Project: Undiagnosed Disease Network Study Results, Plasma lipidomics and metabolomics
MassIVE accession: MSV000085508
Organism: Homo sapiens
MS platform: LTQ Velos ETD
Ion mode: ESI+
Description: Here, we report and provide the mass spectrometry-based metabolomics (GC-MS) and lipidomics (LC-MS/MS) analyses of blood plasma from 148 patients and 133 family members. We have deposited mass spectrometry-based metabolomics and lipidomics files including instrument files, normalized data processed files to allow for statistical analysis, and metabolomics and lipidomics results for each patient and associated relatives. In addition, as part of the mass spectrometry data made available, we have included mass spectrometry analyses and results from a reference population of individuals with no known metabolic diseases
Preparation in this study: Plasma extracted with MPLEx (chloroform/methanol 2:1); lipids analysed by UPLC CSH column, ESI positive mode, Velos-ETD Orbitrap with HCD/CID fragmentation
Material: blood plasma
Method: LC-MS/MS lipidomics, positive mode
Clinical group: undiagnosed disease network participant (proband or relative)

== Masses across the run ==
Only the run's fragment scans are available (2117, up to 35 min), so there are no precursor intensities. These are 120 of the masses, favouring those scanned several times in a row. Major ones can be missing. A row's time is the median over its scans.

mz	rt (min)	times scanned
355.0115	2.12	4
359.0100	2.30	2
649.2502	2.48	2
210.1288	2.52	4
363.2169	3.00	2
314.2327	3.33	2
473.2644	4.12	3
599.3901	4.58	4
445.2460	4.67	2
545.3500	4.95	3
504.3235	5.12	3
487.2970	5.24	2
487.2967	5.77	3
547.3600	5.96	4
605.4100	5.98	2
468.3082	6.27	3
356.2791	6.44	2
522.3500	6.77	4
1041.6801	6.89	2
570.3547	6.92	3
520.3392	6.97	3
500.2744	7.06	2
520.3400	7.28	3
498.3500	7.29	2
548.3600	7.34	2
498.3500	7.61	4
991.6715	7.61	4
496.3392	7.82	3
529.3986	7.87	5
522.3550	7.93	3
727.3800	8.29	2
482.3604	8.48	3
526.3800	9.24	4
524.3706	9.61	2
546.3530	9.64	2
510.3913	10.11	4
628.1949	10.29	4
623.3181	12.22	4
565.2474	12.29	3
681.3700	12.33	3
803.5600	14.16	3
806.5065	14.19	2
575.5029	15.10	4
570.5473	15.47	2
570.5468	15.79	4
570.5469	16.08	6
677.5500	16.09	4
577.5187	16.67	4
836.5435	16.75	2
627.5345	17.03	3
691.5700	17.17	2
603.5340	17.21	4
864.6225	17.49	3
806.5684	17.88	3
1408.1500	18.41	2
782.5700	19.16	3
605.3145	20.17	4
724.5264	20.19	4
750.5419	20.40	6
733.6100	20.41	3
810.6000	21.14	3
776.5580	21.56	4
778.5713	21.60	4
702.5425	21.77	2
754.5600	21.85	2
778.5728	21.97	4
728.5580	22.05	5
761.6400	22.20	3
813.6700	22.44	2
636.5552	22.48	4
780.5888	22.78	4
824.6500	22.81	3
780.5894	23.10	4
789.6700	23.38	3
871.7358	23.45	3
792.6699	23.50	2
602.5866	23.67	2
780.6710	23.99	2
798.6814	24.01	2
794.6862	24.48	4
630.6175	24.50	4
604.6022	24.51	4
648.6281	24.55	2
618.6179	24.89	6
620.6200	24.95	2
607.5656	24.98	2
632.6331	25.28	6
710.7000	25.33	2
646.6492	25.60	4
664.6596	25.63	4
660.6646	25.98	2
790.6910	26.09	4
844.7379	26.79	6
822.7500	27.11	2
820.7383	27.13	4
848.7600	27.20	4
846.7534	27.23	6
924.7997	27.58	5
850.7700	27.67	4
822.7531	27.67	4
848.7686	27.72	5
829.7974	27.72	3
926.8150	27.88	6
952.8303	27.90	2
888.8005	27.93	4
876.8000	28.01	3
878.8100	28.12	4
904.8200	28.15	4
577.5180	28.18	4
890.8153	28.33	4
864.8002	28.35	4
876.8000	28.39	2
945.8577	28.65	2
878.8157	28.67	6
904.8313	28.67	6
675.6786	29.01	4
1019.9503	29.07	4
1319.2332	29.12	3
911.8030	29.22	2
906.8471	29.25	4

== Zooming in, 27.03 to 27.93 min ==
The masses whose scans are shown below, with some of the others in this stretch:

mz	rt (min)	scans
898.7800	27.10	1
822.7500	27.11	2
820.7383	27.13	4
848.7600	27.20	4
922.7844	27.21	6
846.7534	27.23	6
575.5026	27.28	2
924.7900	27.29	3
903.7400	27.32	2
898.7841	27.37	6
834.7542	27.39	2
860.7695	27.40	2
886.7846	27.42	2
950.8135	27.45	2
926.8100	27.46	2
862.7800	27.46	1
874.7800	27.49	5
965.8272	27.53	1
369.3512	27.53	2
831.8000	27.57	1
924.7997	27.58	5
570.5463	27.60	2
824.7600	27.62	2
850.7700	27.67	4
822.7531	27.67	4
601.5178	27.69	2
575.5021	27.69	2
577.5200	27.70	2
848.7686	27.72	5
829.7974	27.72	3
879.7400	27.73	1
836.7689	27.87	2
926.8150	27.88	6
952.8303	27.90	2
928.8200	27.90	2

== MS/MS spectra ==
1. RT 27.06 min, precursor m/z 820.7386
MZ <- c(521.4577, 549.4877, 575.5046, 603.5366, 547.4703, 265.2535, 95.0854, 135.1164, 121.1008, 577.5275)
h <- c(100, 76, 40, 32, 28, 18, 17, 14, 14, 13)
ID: [M+NH4]+ of TG 48:2, C51H94O6 (rule-based lipid annotation). Sum composition; the individual chains are not resolved.

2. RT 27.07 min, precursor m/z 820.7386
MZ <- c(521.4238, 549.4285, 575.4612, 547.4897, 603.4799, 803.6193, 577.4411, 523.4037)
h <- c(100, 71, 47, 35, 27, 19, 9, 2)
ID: Ion formula probably C51H98NO6+. A better scan would help confirm this. Much of the strong signal is not assigned to this ion.

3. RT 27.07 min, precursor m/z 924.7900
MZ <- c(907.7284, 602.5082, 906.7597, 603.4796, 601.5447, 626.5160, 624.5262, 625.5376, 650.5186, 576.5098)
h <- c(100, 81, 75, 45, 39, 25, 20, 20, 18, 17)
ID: Composition C59H104NO6+; not identified further. The selected precursor is its M+2 isotope peak.

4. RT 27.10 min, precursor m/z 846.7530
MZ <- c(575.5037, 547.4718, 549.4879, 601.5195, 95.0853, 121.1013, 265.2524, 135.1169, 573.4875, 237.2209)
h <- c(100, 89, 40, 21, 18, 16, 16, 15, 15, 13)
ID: [M+NH4]+ of TG 50:3, C53H96O6 (rule-based lipid annotation). Only the total of carbons and double bonds is known.

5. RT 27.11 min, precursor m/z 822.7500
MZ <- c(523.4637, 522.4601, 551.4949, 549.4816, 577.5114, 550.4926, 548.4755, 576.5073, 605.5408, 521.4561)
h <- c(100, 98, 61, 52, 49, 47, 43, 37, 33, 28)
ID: Ion formula probably C51H100NO6+. A better scan would help confirm this.

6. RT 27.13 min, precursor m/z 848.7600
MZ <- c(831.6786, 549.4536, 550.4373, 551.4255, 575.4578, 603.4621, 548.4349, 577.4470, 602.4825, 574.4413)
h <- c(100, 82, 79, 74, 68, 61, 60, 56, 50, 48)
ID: Ion formula probably C53H100NO6+. The selected precursor is its M+2 isotope peak.

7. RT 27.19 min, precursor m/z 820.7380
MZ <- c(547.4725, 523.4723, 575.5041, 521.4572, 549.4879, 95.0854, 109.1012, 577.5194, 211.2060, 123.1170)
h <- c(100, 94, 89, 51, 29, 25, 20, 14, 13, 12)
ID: [M+NH4]+ of TG 48:2, C51H94O6 (rule-based lipid annotation).

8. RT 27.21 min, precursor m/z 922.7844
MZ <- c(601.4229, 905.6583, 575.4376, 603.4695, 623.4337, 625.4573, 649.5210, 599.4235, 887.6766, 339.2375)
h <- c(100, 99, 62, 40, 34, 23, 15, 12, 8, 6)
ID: Ion formula probably C59H104NO6+. Much of the strong signal is not assigned to this ion.

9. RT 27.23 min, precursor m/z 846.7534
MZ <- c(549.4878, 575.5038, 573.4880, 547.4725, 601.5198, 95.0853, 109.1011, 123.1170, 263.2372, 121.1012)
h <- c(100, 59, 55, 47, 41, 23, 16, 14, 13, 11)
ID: [M+NH4]+ of TG 50:3, C53H96O6 (rule-based lipid annotation). Sum composition; the individual chains are not resolved.

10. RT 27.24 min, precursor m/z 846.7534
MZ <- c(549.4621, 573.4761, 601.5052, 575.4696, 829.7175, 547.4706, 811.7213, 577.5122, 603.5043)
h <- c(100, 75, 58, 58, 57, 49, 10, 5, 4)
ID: Composition C53H100NO6+; not identified further. Confidence 0.95. Class: Glycerolipids. A better scan would help confirm this.

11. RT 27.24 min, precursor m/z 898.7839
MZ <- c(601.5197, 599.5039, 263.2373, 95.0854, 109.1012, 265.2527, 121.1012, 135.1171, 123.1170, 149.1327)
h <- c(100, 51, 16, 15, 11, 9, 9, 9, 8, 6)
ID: Lipid: TG 54:5 (C57H100O6, [M+NH4]+). Sum composition; the individual chains are not resolved.

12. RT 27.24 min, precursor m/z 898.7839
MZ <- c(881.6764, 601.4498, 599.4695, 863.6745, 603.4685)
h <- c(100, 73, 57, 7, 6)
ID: Composition C57H104NO6+; not identified further. A better scan would help confirm this.

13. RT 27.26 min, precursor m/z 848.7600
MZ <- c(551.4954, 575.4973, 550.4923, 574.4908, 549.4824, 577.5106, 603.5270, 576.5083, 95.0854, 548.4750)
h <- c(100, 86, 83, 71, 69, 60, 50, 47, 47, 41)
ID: Composition C53H100NO6+; not identified further. The selected precursor is its M+2 isotope peak.

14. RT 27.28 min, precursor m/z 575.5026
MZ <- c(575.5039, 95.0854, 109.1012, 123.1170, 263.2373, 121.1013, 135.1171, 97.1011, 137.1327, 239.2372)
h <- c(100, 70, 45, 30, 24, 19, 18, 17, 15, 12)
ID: Composition C37H67O4+; not identified further. Confidence 0.99. Class: Glycerolipids.

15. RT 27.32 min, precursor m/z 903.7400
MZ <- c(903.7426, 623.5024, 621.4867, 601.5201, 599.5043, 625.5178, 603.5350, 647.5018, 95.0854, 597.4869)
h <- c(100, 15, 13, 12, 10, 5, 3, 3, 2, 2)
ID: Comes out with scan 11, and the two masses fit one molecule, C57H100O6, as [M+NH4]+ there and [M+Na]+ here. That would make the ion C57H100NaO6+.

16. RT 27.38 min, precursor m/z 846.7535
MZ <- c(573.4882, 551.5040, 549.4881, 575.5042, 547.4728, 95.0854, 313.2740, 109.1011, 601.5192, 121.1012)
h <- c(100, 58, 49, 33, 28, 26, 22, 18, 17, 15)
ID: [M+NH4]+ of TG 50:3, C53H96O6 (rule-based lipid annotation). Only the total of carbons and double bonds is known.

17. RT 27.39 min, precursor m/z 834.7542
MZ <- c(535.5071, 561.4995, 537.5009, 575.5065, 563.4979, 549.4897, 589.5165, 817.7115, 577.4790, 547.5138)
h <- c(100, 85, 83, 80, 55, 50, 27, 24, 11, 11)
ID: [M+NH4]+ of TG 49:2, C52H96O6 (rule-based lipid annotation). Only the total of carbons and double bonds is known.

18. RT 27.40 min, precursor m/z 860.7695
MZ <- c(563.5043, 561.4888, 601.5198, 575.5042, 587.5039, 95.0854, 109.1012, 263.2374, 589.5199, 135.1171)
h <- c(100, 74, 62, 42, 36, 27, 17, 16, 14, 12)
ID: Lipid: TG 51:3 (C54H98O6, [M+NH4]+).

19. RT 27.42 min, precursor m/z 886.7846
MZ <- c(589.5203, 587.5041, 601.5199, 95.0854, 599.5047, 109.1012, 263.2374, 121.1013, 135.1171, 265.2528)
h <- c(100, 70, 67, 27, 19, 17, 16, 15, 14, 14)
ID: triacylglycerol; TG 53:4; C56H100O6; [M+NH4]+.

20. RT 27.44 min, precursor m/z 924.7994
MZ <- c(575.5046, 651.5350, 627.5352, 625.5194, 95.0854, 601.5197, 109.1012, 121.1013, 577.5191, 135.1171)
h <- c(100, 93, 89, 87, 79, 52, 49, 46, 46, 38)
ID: [M+NH4]+ of TG 56:6, C59H102O6 (rule-based lipid annotation). Only the total of carbons and double bonds is known.

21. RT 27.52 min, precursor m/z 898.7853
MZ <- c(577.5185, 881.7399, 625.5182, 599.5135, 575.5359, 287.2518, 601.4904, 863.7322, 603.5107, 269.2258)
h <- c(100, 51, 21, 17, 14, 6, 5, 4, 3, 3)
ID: Lipid: TG 54:5 (C57H100O6, [M+NH4]+).

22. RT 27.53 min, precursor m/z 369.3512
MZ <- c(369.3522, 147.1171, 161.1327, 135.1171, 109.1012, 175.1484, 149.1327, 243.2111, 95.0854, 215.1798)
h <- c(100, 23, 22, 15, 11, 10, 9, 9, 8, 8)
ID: Composition C27H45+; not identified further. Confidence 1.00. Class: Steroids and steroid derivatives.

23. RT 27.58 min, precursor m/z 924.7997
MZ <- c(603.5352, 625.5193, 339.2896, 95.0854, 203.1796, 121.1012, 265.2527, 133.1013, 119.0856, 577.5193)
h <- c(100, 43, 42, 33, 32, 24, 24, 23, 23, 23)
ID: Lipid: TG 56:6 (C59H102O6, [M+NH4]+). Sum composition; the individual chains are not resolved.

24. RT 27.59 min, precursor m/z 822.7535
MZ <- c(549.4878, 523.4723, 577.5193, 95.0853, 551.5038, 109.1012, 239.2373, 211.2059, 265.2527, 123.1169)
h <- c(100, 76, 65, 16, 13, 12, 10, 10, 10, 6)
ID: [M+NH4]+ of TG 48:1, C51H96O6 (rule-based lipid annotation). Sum composition; the individual chains are not resolved.

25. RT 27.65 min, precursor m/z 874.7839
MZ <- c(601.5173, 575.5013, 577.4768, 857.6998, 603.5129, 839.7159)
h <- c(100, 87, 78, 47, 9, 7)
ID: Likely formula C55H100O6 ([M+NH4]+, ion C55H104NO6+). Confidence 0.98. Class: Glycerolipids.

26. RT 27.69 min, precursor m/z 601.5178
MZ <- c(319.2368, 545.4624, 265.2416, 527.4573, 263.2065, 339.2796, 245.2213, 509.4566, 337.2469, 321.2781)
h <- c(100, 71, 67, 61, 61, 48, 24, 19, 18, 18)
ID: Ion formula probably C39H69O4+. Much of the strong signal is not assigned to this ion.

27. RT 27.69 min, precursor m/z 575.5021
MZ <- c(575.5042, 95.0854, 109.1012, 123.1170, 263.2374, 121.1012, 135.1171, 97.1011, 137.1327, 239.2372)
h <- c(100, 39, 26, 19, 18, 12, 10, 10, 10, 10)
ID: Composition C37H67O4+; not identified further. Confidence 0.99. Class: Glycerolipids.

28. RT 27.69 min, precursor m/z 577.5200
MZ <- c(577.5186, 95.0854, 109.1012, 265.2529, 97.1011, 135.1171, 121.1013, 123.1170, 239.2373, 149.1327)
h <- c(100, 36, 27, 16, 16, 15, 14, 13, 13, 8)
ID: Composition C37H69O4+; not identified further. Confidence 1.00. Class: Glycerolipids.

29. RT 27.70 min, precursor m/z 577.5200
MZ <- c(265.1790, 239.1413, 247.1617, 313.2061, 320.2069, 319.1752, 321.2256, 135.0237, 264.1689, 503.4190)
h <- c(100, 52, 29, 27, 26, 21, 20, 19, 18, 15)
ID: Composition C37H69O4+; not identified further. A better scan would help confirm this.

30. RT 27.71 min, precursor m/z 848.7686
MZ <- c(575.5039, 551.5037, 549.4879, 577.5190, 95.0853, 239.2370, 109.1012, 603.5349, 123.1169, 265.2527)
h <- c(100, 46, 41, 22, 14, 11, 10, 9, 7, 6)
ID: triacylglycerol; TG 50:2; C53H98O6; [M+NH4]+. Only the total of carbons and double bonds is known.

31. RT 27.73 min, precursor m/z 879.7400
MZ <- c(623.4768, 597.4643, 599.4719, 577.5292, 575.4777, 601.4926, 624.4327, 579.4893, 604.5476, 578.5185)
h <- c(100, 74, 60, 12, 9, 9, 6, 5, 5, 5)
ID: Ion formula probably C55H100NaO6+. A better scan would help confirm this. Much of the strong signal is not assigned to this ion.

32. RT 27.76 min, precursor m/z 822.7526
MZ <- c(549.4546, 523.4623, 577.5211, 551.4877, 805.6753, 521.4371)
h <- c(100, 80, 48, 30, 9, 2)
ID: Ion formula probably C51H100NO6+. A better scan would help confirm this.

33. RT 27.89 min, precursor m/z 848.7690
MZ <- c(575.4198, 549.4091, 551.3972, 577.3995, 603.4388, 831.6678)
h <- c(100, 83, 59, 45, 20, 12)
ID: Ion formula probably C53H102NO6+. Much of the strong signal is not assigned to this ion.

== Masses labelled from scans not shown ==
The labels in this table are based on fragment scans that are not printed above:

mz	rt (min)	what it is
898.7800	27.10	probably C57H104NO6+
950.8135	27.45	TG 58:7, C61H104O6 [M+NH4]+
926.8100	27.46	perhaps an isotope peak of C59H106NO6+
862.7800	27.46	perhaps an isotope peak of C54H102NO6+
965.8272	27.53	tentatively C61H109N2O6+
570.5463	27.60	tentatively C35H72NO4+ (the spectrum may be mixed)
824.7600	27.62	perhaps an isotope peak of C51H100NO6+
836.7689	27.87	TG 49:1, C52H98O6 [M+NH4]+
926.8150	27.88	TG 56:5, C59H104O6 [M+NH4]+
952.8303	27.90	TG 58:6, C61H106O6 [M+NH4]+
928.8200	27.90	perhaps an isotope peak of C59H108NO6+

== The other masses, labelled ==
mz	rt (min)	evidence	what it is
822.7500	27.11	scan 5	tentatively C51H100NO6+
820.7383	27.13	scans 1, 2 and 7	TG 48:2, C51H94O6 [M+NH4]+
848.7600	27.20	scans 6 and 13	perhaps an isotope peak of C53H100NO6+
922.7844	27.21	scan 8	tentatively C59H104NO6+ (the spectrum may be mixed)
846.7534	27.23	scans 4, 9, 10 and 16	TG 50:3, C53H96O6 [M+NH4]+
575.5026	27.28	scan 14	C37H67O4+
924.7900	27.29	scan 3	perhaps an isotope peak of C59H104NO6+
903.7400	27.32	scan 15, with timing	probably [M+Na]+ of the molecule that gives 898.7841 (TG 54:5)
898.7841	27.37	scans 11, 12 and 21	TG 54:5, C57H100O6 [M+NH4]+
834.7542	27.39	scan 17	TG 49:2, C52H96O6 [M+NH4]+
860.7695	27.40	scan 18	TG 51:3, C54H98O6 [M+NH4]+
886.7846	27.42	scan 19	TG 53:4, C56H100O6 [M+NH4]+
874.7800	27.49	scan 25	probably C55H100O6 [M+NH4]+
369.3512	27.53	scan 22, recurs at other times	C27H45+ (perhaps background, or a peak's tail)
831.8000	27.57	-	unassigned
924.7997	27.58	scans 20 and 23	TG 56:6, C59H102O6 [M+NH4]+
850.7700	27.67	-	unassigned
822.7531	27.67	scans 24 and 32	TG 48:1, C51H96O6 [M+NH4]+
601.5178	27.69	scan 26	tentatively C39H69O4+ (the spectrum may be mixed)
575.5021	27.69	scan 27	C37H67O4+
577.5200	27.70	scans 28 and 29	C37H69O4+
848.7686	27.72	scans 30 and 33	TG 50:2, C53H98O6 [M+NH4]+
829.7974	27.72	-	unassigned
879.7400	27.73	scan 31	tentatively C55H100NaO6+ (the spectrum may be mixed)

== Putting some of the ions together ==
- At 27.37 min, 2 masses probably come from one molecule, TG 54:5 (C57H100O6): 898.7841 [M+NH4]+ and 903.7400 [M+Na]+.